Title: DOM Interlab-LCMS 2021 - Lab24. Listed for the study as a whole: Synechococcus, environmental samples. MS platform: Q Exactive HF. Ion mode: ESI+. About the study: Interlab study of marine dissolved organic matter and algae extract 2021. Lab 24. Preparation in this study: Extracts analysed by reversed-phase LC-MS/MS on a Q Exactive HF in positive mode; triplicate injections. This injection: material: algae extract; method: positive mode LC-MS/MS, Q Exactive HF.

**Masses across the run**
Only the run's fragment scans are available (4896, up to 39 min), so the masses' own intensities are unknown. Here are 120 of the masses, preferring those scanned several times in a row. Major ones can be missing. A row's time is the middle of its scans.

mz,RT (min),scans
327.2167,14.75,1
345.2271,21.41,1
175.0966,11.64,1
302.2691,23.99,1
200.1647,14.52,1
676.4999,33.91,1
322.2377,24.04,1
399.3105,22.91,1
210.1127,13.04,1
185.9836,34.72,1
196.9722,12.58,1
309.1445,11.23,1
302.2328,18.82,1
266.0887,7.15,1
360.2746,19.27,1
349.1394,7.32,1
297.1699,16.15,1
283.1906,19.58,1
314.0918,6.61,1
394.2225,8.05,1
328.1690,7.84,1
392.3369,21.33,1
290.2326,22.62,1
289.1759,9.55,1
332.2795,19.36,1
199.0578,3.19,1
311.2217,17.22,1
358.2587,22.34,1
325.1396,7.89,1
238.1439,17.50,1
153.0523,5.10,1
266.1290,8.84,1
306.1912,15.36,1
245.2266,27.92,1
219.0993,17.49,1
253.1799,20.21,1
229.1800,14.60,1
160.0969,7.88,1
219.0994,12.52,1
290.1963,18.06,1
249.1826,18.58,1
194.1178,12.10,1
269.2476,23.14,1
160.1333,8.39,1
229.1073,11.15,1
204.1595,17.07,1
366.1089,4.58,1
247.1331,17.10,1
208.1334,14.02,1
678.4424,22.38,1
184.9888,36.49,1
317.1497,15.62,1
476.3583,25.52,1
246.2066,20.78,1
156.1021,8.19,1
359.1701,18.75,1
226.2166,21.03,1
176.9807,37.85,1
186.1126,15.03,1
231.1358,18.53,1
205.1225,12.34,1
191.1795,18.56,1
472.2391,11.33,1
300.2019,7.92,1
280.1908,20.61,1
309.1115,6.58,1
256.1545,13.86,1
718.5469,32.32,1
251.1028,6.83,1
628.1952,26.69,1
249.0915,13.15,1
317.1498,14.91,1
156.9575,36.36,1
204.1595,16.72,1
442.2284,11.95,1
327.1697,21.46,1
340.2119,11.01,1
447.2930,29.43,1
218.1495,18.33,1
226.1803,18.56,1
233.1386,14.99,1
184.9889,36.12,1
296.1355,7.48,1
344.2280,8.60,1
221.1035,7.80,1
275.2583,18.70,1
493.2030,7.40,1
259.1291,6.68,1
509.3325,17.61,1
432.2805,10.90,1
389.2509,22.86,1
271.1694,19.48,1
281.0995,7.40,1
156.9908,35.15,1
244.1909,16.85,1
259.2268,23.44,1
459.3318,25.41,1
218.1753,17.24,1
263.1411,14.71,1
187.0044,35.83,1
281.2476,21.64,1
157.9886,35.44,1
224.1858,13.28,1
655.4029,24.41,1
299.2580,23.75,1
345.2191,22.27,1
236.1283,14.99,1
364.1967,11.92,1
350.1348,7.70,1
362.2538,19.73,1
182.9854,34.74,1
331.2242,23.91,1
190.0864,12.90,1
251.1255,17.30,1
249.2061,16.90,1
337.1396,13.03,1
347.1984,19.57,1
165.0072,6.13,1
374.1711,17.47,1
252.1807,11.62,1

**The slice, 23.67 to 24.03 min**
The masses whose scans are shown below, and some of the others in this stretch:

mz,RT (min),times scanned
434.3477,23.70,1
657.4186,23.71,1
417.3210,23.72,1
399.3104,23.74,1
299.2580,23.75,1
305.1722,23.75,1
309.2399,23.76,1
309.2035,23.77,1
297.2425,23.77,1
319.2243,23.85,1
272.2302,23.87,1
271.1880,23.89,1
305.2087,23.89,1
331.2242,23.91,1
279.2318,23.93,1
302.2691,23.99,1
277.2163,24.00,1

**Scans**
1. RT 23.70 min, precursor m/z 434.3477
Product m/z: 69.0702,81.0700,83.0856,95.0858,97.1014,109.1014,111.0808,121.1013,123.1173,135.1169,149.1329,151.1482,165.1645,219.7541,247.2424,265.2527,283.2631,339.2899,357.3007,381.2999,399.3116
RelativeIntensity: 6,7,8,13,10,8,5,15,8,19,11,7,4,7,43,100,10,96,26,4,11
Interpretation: Likely formula C23H44O6 ([M+NH4]+, ion C23H48NO6+).
Fragment ions: 399.3116: C23H43O5+; 381.2999: C23H41O4+; 357.3007: C21H41O4+; 339.2899: C21H39O3+; 283.2631: C18H35O2+; 165.1645: C12H21+; 151.1482: C11H19+; 149.1329: C11H17+; 135.1169: C10H15+; 123.1173: C9H15+; 111.0808: C7H11O+; 109.1014: C8H13+; 97.1014: C7H13+; 95.0858: C7H11+; 83.0856: C6H11+; 81.0700: C6H9+; 69.0702: C5H9+

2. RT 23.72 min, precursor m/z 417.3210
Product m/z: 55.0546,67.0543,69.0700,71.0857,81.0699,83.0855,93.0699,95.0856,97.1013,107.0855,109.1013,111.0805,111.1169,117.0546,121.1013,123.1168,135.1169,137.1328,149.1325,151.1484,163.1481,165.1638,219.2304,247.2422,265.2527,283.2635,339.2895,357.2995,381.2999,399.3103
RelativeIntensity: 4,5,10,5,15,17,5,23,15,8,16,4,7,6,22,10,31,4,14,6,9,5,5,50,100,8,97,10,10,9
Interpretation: Elutes with scan 1, and together they fit one molecule, C23H44O6, as [M+NH4]+ there and [M+H]+ here. So this ion is probably C23H45O6+.
Fragment ions: 399.3103: C23H43O5+; 381.2999: C23H41O4+; 357.2995: C21H41O4+; 339.2895: C21H39O3+; 283.2635: C18H35O2+; 265.2527: C18H33O+; 165.1638: C12H21+; 163.1481: C12H19+; 151.1484: C11H19+; 149.1325: C11H17+; 137.1328: C10H17+; 135.1169: C10H15+; 123.1168: C9H15+; 117.0546: C5H9O3+; 111.1169: C8H15+; 111.0805: C7H11O+; 109.1013: C8H13+; 107.0855: C8H11+; 97.1013: C7H13+; 95.0856: C7H11+; 93.0699: C7H9+; 83.0855: C6H11+; 81.0699: C6H9+; 71.0857: C5H11+; 69.0700: C5H9+; 67.0543: C5H7+; 55.0546: C4H7+

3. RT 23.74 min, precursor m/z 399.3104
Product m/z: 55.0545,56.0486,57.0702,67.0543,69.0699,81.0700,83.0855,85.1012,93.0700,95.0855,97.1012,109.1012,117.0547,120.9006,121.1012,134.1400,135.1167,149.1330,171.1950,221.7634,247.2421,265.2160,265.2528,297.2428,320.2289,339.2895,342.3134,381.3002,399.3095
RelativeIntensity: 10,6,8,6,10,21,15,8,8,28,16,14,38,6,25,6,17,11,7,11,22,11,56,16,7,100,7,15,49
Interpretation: Elutes with scan 1, and the two masses fit one molecule, C23H44O6, as [M+NH4]+ there and [M+H-H2O]+ here. The ion is then C23H43O5+.
Fragment ions: 399.3095: C23H43O5+ precursor; 381.3002: C23H41O4+; 339.2895: C21H39O3+; 297.2428: C18H33O3+; 265.2528: C18H33O+; 265.2160: C17H29O2+; 247.2421: C18H31+; 149.1330: C11H17+; 135.1167: C10H15+; 117.0547: C5H9O3+; 109.1012: C8H13+; 97.1012: C7H13+; 95.0855: C7H11+; 93.0700: C7H9+; 85.1012: C6H13+; 83.0855: C6H11+; 81.0700: C6H9+; 69.0699: C5H9+; 67.0543: C5H7+; 57.0702: C4H9+; 55.0545: C4H7+

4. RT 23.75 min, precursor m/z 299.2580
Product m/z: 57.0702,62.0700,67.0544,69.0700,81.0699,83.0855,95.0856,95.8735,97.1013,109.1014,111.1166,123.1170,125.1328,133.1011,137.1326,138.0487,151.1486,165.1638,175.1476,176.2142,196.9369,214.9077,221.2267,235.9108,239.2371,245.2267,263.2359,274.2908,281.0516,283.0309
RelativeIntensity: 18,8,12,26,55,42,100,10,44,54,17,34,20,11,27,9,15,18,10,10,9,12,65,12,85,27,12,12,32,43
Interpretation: Composition C18H35O3+; not identified further.
Fragment ions: 245.2267: C18H29+; 239.2371: C16H31O+; 221.2267: C16H29+; 165.1638: C12H21+; 151.1486: C11H19+; 137.1326: C10H17+; 133.1011: C10H13+; 125.1328: C9H17+; 123.1170: C9H15+; 111.1166: C8H15+; 109.1014: C8H13+; 97.1013: C7H13+; 95.0856: C7H11+; 83.0855: C6H11+; 81.0699: C6H9+; 69.0700: C5H9+; 67.0544: C5H7+; 57.0702: C4H9+

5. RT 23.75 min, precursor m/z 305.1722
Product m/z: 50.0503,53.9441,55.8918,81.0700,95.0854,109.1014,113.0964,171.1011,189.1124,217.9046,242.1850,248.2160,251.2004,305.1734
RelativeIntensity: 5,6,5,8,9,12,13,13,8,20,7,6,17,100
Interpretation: Fragments with one fitting formula: 113.0964 C7H13O+, 109.1014 C8H13+, 95.0854 C7H11+, 81.0700 C6H9+. No confident formula. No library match.

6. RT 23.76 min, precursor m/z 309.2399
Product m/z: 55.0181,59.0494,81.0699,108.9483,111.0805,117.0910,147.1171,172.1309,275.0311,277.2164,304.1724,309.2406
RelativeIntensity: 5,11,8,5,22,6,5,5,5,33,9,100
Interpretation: Fragments with one fitting formula: 117.0910 C6H13O2+, 81.0699 C6H9+, 59.0494 C3H7O+, 55.0181 C3H3O+. No confident formula. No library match.

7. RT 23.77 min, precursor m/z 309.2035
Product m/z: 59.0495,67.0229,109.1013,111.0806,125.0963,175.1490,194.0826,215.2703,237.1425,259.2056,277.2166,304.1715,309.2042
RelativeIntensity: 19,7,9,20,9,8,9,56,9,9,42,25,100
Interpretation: Composition C16H30NaO4+; not identified further. This ion alone may not settle the call.

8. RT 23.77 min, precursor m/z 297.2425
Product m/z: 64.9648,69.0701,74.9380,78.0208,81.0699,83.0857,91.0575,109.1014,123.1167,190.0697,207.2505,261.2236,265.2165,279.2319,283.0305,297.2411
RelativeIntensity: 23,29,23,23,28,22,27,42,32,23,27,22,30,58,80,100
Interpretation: Likely formula C18H32O3 ([M+H]+, ion C18H33O3+).

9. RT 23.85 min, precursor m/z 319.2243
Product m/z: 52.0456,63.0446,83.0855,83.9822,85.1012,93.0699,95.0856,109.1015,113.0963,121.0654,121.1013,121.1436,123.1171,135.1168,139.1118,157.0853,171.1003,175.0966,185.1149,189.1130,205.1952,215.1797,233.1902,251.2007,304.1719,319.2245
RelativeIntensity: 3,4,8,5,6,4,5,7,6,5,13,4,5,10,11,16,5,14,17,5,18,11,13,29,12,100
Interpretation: Elutes with scan 8, and the two masses fit one molecule, C18H32O3, as [M+H]+ there and [M+Na]+ here. That would make the ion C18H32NaO3+.
Fragment ions: 319.2245: C18H32NaO3+ precursor; 251.2007: C16H27O2+; 233.1902: C16H25O+; 215.1797: C16H23+; 205.1952: C15H25+; 185.1149: C8H18NaO3+; 171.1003: C7H16NaO3+; 157.0853: C8H13O3+; 139.1118: C9H15O+; 135.1168: C10H15+; 123.1171: C9H15+; 121.0654: C8H9O+; 113.0963: C7H13O+; 109.1015: C8H13+; 95.0856: C7H11+; 93.0699: C7H9+; 85.1012: C6H13+; 83.0855: C6H11+; 63.0446: C2H7O2+

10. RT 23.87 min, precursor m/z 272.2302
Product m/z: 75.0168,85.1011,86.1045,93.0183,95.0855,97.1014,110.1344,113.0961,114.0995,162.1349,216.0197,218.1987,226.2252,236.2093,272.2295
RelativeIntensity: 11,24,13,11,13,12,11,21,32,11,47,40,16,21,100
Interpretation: Best ion formula, uncertain: C16H31O3+. What was isolated is the M+1 isotope of that ion.

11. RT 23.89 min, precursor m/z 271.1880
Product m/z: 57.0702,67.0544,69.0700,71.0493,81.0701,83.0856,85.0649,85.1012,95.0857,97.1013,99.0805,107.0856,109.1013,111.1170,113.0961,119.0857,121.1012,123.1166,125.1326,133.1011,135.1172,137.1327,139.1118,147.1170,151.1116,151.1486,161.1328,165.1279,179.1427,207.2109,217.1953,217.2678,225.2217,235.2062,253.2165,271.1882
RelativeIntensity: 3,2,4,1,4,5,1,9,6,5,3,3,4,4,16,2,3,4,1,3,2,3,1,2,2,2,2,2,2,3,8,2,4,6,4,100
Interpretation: Fragments with one fitting formula: 85.1012 C6H13+, 71.0493 C4H7O+, 69.0700 C5H9+, 67.0544 C5H7+, 57.0702 C4H9+. No confident formula. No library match.

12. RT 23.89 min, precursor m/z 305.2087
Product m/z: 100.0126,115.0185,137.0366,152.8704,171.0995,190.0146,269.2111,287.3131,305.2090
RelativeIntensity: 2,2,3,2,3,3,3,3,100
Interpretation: Composition C17H30NaO3+; not identified further. This ion alone may not settle the call.

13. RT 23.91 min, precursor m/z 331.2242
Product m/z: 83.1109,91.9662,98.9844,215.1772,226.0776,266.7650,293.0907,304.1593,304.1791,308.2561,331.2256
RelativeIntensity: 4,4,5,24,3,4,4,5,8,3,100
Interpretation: Composition C19H32NaO3+; not identified further. This ion alone may not settle the call.

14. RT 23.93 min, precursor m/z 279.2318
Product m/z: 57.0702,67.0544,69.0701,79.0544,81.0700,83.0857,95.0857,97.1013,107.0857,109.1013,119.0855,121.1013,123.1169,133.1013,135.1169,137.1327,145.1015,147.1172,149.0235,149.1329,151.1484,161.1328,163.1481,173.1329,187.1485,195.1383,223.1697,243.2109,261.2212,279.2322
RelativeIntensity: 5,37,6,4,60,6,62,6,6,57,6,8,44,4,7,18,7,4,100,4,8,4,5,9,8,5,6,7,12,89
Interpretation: Composition C18H31O2+; not identified further. Likely class: Fatty Acyls.
Fragment ions: 279.2322: C18H31O2+ precursor; 261.2212: C18H29O+; 243.2109: C18H27+; 223.1697: C14H23O2+; 195.1383: C12H19O2+; 163.1481: C12H19+; 161.1328: C12H17+; 151.1484: C11H19+; 149.1329: C11H17+; 147.1172: C11H15+; 145.1015: C11H13+; 137.1327: C10H17+; 135.1169: C10H15+; 133.1013: C10H13+; 123.1169: C9H15+; 119.0855: C9H11+; 109.1013: C8H13+; 107.0857: C8H11+; 97.1013: C7H13+; 95.0857: C7H11+; 83.0857: C6H11+; 81.0700: C6H9+; 79.0544: C6H7+; 69.0701: C5H9+; 67.0544: C5H7+; 57.0702: C4H9+

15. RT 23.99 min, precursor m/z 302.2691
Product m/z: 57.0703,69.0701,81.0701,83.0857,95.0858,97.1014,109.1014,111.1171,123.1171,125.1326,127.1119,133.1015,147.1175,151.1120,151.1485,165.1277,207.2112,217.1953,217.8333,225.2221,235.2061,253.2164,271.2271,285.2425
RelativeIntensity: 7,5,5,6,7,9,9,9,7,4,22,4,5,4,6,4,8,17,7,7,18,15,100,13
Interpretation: Composition C17H36NO3+; not identified further.
Fragment ions: 285.2425: C17H33O3+; 271.2271: C16H31O3+; 253.2164: C16H29O2+; 235.2061: C16H27O+; 225.2221: C15H29O+; 217.1953: C16H25+; 207.2112: C15H27+; 165.1277: C11H17O+; 151.1485: C11H19+; 151.1120: C10H15O+; 147.1175: C11H15+; 133.1015: C10H13+; 127.1119: C8H15O+; 125.1326: C9H17+; 123.1171: C9H15+; 111.1171: C8H15+; 109.1014: C8H13+; 97.1014: C7H13+; 95.0858: C7H11+; 83.0857: C6H11+; 81.0701: C6H9+; 69.0701: C5H9+; 57.0703: C4H9+

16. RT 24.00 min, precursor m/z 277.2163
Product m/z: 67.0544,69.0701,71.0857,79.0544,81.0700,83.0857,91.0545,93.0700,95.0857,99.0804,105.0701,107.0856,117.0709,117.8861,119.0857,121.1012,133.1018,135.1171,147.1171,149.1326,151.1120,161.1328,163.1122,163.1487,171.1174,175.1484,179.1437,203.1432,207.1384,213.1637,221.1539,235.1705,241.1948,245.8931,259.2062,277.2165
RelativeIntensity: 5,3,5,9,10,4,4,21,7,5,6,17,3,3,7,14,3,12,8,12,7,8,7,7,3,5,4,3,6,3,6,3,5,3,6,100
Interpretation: Composition C18H29O2+; not identified further.
Fragment ions: 277.2165: C18H29O2+ precursor; 259.2062: C18H27O+; 241.1948: C18H25+; 221.1539: C14H21O2+; 213.1637: C16H21+; 207.1384: C13H19O2+; 203.1432: C14H19O+; 179.1437: C12H19O+; 175.1484: C13H19+; 163.1487: C12H19+; 163.1122: C11H15O+; 161.1328: C12H17+; 151.1120: C10H15O+; 149.1326: C11H17+; 147.1171: C11H15+; 135.1171: C10H15+; 133.1018: C10H13+; 119.0857: C9H11+; 117.0709: C9H9+; 107.0856: C8H11+; 105.0701: C8H9+; 99.0804: C6H11O+; 95.0857: C7H11+; 93.0700: C7H9+; 91.0545: C7H7+; 83.0857: C6H11+; 81.0700: C6H9+; 79.0544: C6H7+; 71.0857: C5H11+; 69.0701: C5H9+; 67.0544: C5H7+

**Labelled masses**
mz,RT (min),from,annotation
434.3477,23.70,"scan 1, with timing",probably [M+NH4]+ of the molecule that gives 417.3210 (C23H44O6)
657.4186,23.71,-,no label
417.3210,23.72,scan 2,probably C23H44O6 [M+H]+
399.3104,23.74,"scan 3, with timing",probably [M+H-H2O]+ of the molecule that gives 417.3210 (C23H44O6)
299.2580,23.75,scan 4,C18H35O3+
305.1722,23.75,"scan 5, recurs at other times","no label (perhaps background, or a peak's tail)"
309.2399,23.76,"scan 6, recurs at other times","no label (perhaps background, or a peak's tail)"
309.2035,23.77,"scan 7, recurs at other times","probably C16H30NaO4+ (perhaps background, or a peak's tail)"
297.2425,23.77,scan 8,probably C18H32O3 [M+H]+
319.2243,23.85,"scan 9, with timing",probably [M+Na]+ of the molecule that gives 297.2425 (C18H32O3)
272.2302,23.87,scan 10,perhaps an isotope peak of C16H31O3+
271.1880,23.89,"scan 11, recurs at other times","no label (perhaps background, or a peak's tail)"
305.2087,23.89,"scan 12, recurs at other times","probably C17H30NaO3+ (perhaps background, or a peak's tail)"
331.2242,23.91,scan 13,probably C19H32NaO3+
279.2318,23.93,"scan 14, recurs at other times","C18H31O2+ (perhaps background, or a peak's tail)"
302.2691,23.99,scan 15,C17H36NO3+
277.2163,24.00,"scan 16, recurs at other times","C18H29O2+ (perhaps background, or a peak's tail)"

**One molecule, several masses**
- At 23.72 min, 3 masses probably come from one molecule, C23H44O6: 417.3210 [M+H]+, 434.3477 [M+NH4]+ and 399.3104 [M+H-H2O]+.
- At 23.77 min, 2 masses probably come from one molecule, C18H32O3: 297.2425 [M+H]+ and 319.2243 [M+Na]+.